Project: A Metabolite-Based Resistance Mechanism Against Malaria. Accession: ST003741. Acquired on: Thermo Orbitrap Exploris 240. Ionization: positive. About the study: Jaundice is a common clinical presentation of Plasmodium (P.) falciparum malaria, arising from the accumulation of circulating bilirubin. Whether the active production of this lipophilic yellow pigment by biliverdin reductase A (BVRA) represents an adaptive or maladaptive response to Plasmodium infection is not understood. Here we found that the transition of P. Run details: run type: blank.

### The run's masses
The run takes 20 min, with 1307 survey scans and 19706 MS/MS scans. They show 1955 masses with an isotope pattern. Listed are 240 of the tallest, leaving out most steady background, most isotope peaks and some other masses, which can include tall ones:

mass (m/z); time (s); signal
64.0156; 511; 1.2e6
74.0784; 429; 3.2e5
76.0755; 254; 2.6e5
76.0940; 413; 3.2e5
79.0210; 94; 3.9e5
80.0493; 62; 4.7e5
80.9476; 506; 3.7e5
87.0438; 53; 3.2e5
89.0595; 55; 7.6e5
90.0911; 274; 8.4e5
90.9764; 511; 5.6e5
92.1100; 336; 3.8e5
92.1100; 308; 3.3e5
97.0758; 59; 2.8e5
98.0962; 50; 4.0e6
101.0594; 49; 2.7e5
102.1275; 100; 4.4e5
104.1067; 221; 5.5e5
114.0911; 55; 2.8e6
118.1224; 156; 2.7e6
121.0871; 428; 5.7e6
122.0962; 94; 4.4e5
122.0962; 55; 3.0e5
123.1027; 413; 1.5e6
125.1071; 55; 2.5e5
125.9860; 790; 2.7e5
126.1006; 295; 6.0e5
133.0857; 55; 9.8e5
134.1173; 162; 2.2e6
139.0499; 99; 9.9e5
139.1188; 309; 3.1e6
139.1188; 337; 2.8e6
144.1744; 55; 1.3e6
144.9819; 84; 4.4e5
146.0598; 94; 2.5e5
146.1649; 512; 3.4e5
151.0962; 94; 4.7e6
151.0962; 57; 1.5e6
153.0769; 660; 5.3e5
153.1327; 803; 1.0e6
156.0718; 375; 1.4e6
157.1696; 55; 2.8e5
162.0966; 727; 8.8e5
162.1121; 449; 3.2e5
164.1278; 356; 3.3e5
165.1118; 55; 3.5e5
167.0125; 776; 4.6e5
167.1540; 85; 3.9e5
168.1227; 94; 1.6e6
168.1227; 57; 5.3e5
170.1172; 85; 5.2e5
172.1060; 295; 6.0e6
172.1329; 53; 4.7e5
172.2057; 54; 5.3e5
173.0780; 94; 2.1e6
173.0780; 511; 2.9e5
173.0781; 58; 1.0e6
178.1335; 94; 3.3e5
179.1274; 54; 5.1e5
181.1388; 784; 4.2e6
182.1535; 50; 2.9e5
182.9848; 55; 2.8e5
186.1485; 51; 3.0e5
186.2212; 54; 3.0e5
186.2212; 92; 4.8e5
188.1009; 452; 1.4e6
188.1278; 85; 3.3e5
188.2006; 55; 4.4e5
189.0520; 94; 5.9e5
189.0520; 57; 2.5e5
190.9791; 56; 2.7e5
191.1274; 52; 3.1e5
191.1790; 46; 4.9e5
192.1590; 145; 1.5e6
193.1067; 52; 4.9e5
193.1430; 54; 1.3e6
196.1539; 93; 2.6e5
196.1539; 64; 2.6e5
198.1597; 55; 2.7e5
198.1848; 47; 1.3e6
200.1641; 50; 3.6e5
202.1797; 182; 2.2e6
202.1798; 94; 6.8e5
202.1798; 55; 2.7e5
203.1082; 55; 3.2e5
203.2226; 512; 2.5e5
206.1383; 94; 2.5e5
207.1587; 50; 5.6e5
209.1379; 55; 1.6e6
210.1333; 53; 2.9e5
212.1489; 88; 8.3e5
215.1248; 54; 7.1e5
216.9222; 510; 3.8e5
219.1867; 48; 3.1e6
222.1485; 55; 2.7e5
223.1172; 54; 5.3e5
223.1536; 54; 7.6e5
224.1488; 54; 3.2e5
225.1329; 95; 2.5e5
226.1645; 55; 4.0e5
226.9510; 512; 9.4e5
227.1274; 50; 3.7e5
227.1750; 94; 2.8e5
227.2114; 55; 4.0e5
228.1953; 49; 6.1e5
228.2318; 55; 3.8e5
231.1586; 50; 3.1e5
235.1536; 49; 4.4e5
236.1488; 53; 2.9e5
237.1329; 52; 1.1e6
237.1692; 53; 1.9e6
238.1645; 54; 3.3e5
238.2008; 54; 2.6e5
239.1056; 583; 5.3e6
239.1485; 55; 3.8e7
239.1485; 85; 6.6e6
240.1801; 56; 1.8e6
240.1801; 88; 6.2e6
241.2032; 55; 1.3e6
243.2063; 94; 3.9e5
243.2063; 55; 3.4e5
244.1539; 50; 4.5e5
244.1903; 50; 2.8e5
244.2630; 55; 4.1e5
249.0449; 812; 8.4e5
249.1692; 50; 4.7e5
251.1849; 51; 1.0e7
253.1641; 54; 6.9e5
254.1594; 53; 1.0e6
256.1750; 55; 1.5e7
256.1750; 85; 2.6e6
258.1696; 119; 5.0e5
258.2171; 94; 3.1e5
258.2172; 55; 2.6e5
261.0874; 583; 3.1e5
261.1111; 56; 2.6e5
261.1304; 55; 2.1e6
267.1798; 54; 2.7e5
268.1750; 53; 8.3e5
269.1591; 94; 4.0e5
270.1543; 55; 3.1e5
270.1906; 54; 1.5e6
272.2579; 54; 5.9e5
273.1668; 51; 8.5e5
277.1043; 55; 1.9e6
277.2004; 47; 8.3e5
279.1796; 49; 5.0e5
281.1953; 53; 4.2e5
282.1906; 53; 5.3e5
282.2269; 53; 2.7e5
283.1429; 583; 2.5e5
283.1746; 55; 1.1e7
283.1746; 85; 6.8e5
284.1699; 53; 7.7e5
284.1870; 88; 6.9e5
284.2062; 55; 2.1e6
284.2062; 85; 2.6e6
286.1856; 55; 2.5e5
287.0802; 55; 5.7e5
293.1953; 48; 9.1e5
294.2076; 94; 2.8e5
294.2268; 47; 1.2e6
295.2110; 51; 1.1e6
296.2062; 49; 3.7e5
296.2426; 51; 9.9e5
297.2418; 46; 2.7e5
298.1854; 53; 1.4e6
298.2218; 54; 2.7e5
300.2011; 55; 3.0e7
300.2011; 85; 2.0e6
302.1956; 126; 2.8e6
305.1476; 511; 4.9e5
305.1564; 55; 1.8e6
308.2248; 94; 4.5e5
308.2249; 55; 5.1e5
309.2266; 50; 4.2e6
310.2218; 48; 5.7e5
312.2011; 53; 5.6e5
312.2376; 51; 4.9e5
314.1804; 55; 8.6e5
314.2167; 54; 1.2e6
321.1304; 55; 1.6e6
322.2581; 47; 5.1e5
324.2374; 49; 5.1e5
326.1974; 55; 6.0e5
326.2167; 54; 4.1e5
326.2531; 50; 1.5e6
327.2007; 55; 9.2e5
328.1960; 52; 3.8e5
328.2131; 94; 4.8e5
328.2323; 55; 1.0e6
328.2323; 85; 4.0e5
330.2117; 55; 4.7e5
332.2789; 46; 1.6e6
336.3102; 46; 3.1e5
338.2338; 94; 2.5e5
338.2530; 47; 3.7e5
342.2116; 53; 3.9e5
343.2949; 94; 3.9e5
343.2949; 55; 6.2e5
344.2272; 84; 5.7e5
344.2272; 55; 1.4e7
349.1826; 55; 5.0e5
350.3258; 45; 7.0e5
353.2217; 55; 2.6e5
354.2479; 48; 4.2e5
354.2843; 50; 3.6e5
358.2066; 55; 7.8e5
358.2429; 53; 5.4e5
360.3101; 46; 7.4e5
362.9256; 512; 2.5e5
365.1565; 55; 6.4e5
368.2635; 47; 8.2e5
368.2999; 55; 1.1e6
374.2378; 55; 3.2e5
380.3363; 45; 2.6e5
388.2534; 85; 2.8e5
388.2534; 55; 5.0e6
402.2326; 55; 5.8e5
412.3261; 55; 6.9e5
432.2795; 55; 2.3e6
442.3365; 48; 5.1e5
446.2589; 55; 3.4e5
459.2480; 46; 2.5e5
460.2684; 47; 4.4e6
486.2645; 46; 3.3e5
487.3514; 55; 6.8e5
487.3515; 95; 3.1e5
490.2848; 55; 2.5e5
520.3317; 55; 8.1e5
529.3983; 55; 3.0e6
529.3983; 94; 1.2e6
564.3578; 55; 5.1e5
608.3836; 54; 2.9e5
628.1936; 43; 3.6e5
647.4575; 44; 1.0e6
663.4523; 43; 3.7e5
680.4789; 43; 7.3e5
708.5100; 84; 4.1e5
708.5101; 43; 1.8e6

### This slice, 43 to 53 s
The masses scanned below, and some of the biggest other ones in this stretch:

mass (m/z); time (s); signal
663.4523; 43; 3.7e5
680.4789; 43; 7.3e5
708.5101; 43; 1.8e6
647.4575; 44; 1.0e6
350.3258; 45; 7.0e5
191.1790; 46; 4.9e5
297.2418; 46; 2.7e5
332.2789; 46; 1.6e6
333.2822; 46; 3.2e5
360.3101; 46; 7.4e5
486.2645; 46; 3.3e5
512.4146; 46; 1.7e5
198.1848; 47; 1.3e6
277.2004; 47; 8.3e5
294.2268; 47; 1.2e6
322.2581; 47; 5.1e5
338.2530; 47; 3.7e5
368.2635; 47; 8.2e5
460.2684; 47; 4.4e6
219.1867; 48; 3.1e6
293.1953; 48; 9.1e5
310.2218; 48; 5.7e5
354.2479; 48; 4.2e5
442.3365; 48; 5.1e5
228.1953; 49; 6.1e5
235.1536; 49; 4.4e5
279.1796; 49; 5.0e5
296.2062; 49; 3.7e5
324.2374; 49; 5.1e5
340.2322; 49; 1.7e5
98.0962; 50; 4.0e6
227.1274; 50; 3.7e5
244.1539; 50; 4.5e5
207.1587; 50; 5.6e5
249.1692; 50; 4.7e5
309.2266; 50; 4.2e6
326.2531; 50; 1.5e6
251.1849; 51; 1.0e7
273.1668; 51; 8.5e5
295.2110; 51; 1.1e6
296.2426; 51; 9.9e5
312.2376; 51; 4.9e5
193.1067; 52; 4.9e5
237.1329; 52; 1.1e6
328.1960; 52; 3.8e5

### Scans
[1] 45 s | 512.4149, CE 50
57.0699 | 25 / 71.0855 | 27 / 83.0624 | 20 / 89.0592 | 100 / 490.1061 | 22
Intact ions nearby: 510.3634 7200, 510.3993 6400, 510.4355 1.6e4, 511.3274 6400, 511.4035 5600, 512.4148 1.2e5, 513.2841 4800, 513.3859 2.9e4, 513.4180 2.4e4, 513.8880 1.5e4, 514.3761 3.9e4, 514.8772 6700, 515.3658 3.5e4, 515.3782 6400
C26H58NO8+; most likely C26H54O8 as [M+NH4]+. No structure assigned. Class: Organooxygen compounds.
Peak assignments:
57.0699 C4H9+
71.0855 C5H11+
89.0592 C4H9O2+
Candidates for C26H54O8 [M+NH4]+, with the chance of each:
Dodecylheptaglycol, CCCCCCCCCCCCOCCOCCOCCOCCOCCOCCOCCO, p=0.26
CCCCCCCCOCCOCCOCCOCCOCCOCCOCCOCCCC, p=0.05
something else, p=0.69

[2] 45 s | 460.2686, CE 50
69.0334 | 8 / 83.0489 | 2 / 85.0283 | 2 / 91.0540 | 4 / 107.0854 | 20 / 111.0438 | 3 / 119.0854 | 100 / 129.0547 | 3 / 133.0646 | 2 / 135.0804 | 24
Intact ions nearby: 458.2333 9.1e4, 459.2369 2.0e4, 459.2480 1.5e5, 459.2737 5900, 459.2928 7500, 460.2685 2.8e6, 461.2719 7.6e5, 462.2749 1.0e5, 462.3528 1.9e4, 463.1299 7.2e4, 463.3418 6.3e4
Ion formula probably C26H38NO6+. This scan alone may not settle the call.
Peak assignments:
69.0334 C4H5O+
91.0540 C7H7+
107.0854 C8H11+
119.0854 C9H11+
135.0804 C9H11O+

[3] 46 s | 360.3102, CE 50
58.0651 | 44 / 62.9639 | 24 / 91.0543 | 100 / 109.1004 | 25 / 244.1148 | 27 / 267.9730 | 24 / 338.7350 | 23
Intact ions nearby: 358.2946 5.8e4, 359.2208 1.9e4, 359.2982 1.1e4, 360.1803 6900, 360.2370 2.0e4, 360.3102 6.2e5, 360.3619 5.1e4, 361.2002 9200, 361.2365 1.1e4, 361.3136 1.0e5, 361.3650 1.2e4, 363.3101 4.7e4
Ion formula probably C20H42NO4+.
Peak assignments:
58.0651 C3H8N+
91.0543 C7H7+
109.1004 C8H13+

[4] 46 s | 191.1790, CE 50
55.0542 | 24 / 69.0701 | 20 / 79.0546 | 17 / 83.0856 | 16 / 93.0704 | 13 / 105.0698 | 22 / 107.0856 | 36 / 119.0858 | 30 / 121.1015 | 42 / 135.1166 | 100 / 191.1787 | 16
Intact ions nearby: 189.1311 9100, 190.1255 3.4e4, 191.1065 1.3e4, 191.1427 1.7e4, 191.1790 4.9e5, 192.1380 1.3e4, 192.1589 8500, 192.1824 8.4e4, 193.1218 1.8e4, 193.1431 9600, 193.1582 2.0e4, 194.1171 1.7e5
Ion formula C14H23+; adduct and structure open.
Peak assignments:
55.0542 C4H7+
69.0701 C5H9+
79.0546 C6H7+
83.0856 C6H11+
93.0704 C7H9+
105.0698 C8H9+
107.0856 C8H11+
119.0858 C9H11+
121.1015 C9H13+
135.1166 C10H15+
191.1787 C14H23+ (precursor)

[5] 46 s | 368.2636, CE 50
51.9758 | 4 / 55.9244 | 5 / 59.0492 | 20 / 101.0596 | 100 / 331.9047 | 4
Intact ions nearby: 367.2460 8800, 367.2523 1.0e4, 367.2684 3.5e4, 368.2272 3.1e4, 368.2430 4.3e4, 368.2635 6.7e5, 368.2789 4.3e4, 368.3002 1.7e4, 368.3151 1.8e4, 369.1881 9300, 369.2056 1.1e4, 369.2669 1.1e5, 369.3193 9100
Ion formula C17H38NO7+; adduct and structure open.
Peak assignments:
59.0492 C3H7O+
101.0596 C5H9O2+

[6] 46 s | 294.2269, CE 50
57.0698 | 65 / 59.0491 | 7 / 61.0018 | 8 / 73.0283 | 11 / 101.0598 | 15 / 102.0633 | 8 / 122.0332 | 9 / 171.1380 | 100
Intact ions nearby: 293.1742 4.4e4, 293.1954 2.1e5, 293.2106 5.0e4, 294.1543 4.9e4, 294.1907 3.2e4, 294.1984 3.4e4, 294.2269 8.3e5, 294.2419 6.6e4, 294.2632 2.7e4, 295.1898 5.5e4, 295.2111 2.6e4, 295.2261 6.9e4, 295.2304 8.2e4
Ion formula C14H32NO5+; adduct and structure open. Some main peaks are unassigned, so the spectrum may be mixed.

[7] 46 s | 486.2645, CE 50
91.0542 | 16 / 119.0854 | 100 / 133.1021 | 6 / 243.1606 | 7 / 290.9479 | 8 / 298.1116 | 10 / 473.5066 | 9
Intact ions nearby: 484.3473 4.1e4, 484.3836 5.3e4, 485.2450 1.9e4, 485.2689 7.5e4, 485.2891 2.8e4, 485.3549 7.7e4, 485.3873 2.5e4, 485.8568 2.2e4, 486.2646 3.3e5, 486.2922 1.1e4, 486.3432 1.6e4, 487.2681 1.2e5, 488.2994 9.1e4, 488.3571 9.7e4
Not annotated.

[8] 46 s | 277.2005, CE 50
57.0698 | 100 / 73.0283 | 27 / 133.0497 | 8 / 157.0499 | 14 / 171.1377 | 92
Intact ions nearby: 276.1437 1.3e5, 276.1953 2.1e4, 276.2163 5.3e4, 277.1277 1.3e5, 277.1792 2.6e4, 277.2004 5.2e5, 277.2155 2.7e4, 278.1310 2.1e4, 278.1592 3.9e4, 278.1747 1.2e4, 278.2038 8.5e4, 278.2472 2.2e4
C14H29O5+; most likely C14H28O5 as [M+H]+. No structure assigned. Class: Fatty Acyls.
Peak assignments:
57.0698 C4H9+
73.0283 C3H5O2+
133.0497 C5H9O4+
171.1377 C10H19O2+
Candidates for C14H28O5 [M+H]+, with the chance of each:
2-[2-(2-hydroxyethoxy)ethoxy]ethyl 2-propylpentanoate, CCCC(CCC)C(=O)OCCOCCOCCO, p=0.21
2-[2-(2-hydroxyethoxy)ethoxy]ethyl 2-ethylhexanoate, CCCCC(CC)C(=O)OCCOCCOCCO, p=0.12
something else, p=0.67

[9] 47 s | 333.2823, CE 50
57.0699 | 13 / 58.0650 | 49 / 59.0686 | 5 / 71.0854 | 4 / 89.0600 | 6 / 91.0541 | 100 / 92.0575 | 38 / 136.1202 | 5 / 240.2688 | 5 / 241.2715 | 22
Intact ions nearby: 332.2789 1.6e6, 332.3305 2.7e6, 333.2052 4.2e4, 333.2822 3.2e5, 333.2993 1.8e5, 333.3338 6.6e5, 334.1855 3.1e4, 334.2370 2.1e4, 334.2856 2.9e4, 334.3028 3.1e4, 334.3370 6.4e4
Ion formula C18H38NO4+; adduct and structure open. The selected precursor is its M+1 isotope peak. The spectrum may be mixed.

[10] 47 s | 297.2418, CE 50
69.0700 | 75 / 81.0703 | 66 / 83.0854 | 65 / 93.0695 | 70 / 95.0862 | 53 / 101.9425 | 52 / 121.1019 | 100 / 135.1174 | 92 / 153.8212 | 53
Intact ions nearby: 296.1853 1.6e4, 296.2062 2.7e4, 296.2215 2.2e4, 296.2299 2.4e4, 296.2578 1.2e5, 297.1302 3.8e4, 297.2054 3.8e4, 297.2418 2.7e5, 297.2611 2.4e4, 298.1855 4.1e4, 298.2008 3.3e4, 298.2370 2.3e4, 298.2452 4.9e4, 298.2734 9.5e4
Ion formula C18H33O3+; adduct and structure open.
Peak assignments:
69.0700 C5H9+
81.0703 C6H9+
83.0854 C6H11+
93.0695 C7H9+
95.0862 C7H11+
121.1019 C9H13+
135.1174 C10H15+

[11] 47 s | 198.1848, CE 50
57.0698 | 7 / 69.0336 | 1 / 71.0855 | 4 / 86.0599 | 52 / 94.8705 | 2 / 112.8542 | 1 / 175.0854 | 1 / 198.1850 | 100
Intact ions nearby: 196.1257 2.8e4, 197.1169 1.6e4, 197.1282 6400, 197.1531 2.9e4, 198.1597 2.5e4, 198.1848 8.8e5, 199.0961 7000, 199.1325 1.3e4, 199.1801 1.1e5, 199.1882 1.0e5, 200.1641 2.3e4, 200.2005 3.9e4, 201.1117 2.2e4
C12H24NO+; most likely C12H23NO as [M+H]+. No structure assigned.
Peak assignments:
57.0698 C4H9+
71.0855 C5H11+
86.0599 C4H8NO+
198.1850 C12H24NO+ (precursor)
Candidates, with the chance of each:
N-Octyl-2-pyrrolidone, CCCCCCCCN1CCCC1=O as [M+H]+, p=0.08
4-(octylamino)butanoic acid, CCCCCCCCNCCCC(=O)O as [M+H-H2O]+, p=0.06
something else, p=0.86

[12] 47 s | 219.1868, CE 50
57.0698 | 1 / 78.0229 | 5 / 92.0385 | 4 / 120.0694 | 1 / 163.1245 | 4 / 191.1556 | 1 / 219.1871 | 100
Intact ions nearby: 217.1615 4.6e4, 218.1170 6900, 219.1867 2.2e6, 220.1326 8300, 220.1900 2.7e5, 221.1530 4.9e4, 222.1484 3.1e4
Likely Tributylphosphine oxide, CCCCP(=O)(CCCC)CCCC (C12H27OP, [M+H]+).
Peak assignments:
163.1245 C8H20OP+
191.1556 C10H24OP+
219.1871 C12H28OP+ (precursor)
Candidates for C12H27OP [M+H]+, with the chance of each:
Tributylphosphine oxide, CCCCP(=O)(CCCC)CCCC, p=0.75
1-[butyl(methyl)phosphoryl]heptane, CCCCCCCP(C)(=O)CCCC, p=0.04
something else, p=0.21

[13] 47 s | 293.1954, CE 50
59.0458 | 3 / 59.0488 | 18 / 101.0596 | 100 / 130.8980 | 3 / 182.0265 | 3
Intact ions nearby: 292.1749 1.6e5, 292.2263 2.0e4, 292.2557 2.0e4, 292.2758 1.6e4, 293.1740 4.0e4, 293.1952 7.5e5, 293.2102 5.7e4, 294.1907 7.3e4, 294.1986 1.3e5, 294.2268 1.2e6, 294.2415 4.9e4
Ion formula C14H29O6+; adduct and structure open.
Peak assignments:
59.0488 C3H7O+
101.0596 C5H9O2+

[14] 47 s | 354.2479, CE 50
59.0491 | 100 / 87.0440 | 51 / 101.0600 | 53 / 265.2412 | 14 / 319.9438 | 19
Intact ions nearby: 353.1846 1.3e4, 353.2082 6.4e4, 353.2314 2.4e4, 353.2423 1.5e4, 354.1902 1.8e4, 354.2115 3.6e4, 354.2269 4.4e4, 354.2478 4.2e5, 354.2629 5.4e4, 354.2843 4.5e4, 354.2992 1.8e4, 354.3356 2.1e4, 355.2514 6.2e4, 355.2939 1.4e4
Ion formula C16H36NO7+; adduct and structure open.
Peak assignments:
59.0491 C3H7O+
87.0440 C4H7O2+
101.0600 C5H9O2+

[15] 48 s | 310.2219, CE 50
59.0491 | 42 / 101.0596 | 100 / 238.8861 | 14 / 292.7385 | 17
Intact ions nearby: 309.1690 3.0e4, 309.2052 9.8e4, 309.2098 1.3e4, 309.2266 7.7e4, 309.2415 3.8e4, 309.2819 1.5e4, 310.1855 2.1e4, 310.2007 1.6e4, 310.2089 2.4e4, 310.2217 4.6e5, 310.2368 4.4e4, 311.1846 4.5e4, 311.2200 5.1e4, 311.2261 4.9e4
Ion formula C14H32NO6+; adduct and structure open.
Peak assignments:
59.0491 C3H7O+
101.0596 C5H9O2+

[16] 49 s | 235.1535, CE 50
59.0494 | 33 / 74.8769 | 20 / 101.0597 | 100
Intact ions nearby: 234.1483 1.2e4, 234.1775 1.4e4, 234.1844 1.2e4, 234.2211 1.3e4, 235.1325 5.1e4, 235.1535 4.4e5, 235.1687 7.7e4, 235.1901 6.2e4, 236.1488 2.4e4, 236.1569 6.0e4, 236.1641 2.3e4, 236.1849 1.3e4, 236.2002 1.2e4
Ion formula C11H23O5+; adduct and structure open.
Peak assignments:
59.0494 C3H7O+
101.0597 C5H9O2+

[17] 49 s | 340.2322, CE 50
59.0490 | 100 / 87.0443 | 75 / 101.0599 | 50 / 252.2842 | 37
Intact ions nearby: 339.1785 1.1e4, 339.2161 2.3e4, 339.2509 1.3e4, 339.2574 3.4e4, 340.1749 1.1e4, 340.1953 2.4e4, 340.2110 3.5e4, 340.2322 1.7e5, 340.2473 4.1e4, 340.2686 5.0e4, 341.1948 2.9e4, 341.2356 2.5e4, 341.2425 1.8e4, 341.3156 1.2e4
Ion formula C15H34NO7+; adduct and structure open. This ion alone may not settle the call.
Peak assignments:
59.0490 C3H7O+
87.0443 C4H7O2+
101.0599 C5H9O2+

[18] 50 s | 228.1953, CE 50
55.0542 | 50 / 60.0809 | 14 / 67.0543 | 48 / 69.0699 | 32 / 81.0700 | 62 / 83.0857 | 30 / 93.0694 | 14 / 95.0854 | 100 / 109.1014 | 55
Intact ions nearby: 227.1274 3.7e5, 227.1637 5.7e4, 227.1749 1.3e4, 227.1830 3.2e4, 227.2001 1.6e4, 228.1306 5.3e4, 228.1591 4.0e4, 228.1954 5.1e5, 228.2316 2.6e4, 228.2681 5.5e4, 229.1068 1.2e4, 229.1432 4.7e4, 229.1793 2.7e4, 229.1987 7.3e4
Ion formula C13H26NO2+; adduct and structure open.
Peak assignments:
55.0542 C4H7+
60.0809 C3H10N+
67.0543 C5H7+
69.0699 C5H9+
81.0700 C6H9+
83.0857 C6H11+
93.0694 C7H9+
95.0854 C7H11+
109.1014 C8H13+

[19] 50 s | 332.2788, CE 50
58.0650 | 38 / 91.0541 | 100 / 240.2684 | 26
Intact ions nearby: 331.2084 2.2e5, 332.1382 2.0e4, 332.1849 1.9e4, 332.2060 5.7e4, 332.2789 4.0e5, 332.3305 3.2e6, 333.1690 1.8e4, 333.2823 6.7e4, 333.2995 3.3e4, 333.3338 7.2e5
Ion formula C18H38NO4+; adduct and structure open. Class: Fatty Acyls.
Peak assignments:
91.0541 C7H7+
240.2684 C16H34N+

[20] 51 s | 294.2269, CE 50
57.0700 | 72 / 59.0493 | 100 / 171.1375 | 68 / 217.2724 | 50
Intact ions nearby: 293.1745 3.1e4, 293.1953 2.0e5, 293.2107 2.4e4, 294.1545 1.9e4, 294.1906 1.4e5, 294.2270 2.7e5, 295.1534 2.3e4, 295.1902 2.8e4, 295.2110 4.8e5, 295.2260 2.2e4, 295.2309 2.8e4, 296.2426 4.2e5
Comes out with scan 8, and the two masses fit one molecule, C14H28O5, as [M+H]+ there and [M+NH4]+ here. The ion is then C14H32NO5+.
Peak assignments:
57.0700 C4H9+
59.0493 C3H7O+

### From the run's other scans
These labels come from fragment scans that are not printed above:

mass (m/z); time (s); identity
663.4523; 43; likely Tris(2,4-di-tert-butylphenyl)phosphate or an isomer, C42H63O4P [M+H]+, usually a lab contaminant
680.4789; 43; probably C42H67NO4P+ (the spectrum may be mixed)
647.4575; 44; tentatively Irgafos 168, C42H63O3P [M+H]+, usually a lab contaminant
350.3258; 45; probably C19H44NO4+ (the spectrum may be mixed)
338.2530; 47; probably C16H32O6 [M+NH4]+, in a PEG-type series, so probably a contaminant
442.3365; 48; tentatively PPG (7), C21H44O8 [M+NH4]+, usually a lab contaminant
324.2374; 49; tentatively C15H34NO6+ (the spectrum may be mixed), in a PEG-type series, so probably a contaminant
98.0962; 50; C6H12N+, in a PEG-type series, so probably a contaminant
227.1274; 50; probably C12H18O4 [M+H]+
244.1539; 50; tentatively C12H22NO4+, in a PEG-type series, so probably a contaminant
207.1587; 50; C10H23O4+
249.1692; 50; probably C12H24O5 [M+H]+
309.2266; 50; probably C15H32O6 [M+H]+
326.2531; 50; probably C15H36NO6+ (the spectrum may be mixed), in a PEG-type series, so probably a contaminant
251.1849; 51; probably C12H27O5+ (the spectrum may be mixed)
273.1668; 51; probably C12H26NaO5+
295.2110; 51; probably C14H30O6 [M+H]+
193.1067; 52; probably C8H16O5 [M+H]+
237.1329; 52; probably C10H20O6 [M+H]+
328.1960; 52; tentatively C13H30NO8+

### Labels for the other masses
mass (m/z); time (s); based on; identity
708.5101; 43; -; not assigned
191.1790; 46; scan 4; C14H23+
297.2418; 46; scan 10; C18H33O3+
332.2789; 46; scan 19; C18H38NO4+
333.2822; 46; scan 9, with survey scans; probably an isotope peak of 332.2789
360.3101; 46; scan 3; tentatively C20H42NO4+
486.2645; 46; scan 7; not assigned
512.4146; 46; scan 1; probably C26H54O8 [M+NH4]+, in a PEG-type series, so probably a contaminant
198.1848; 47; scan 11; probably C12H23NO [M+H]+
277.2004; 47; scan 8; probably C14H28O5 [M+H]+
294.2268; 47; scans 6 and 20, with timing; probably [M+NH4]+ of the molecule that gives 277.2004 (C14H28O5)
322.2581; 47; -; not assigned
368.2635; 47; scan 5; C17H38NO7+, in a PEG-type series, so probably a contaminant
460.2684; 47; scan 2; tentatively C26H38NO6+
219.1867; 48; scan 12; likely Tributylphosphine oxide, C12H27OP [M+H]+, usually a lab contaminant
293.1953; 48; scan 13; C14H29O6+
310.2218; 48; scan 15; C14H32NO6+
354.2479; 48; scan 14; C16H36NO7+
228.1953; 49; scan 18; C13H26NO2+, in a PEG-type series, so probably a contaminant
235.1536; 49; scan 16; C11H23O5+
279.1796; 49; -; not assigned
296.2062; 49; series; likely a PEG-type polymer or detergent, one of a series 44.026 Da apart in neutral mass
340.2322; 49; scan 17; probably C15H34NO7+, in a PEG-type series, so probably a contaminant
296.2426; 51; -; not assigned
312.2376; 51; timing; probably [M+NH4]+ of the molecule that gives 295.2110 (C14H30O6)

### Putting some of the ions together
- At 47 s, 2 masses probably come from one molecule, C14H28O5: 277.2004 [M+H]+ and 294.2268 [M+NH4]+.
- At 51 s, 2 masses probably come from one molecule, C14H30O6: 295.2110 [M+H]+ and 312.2376 [M+NH4]+.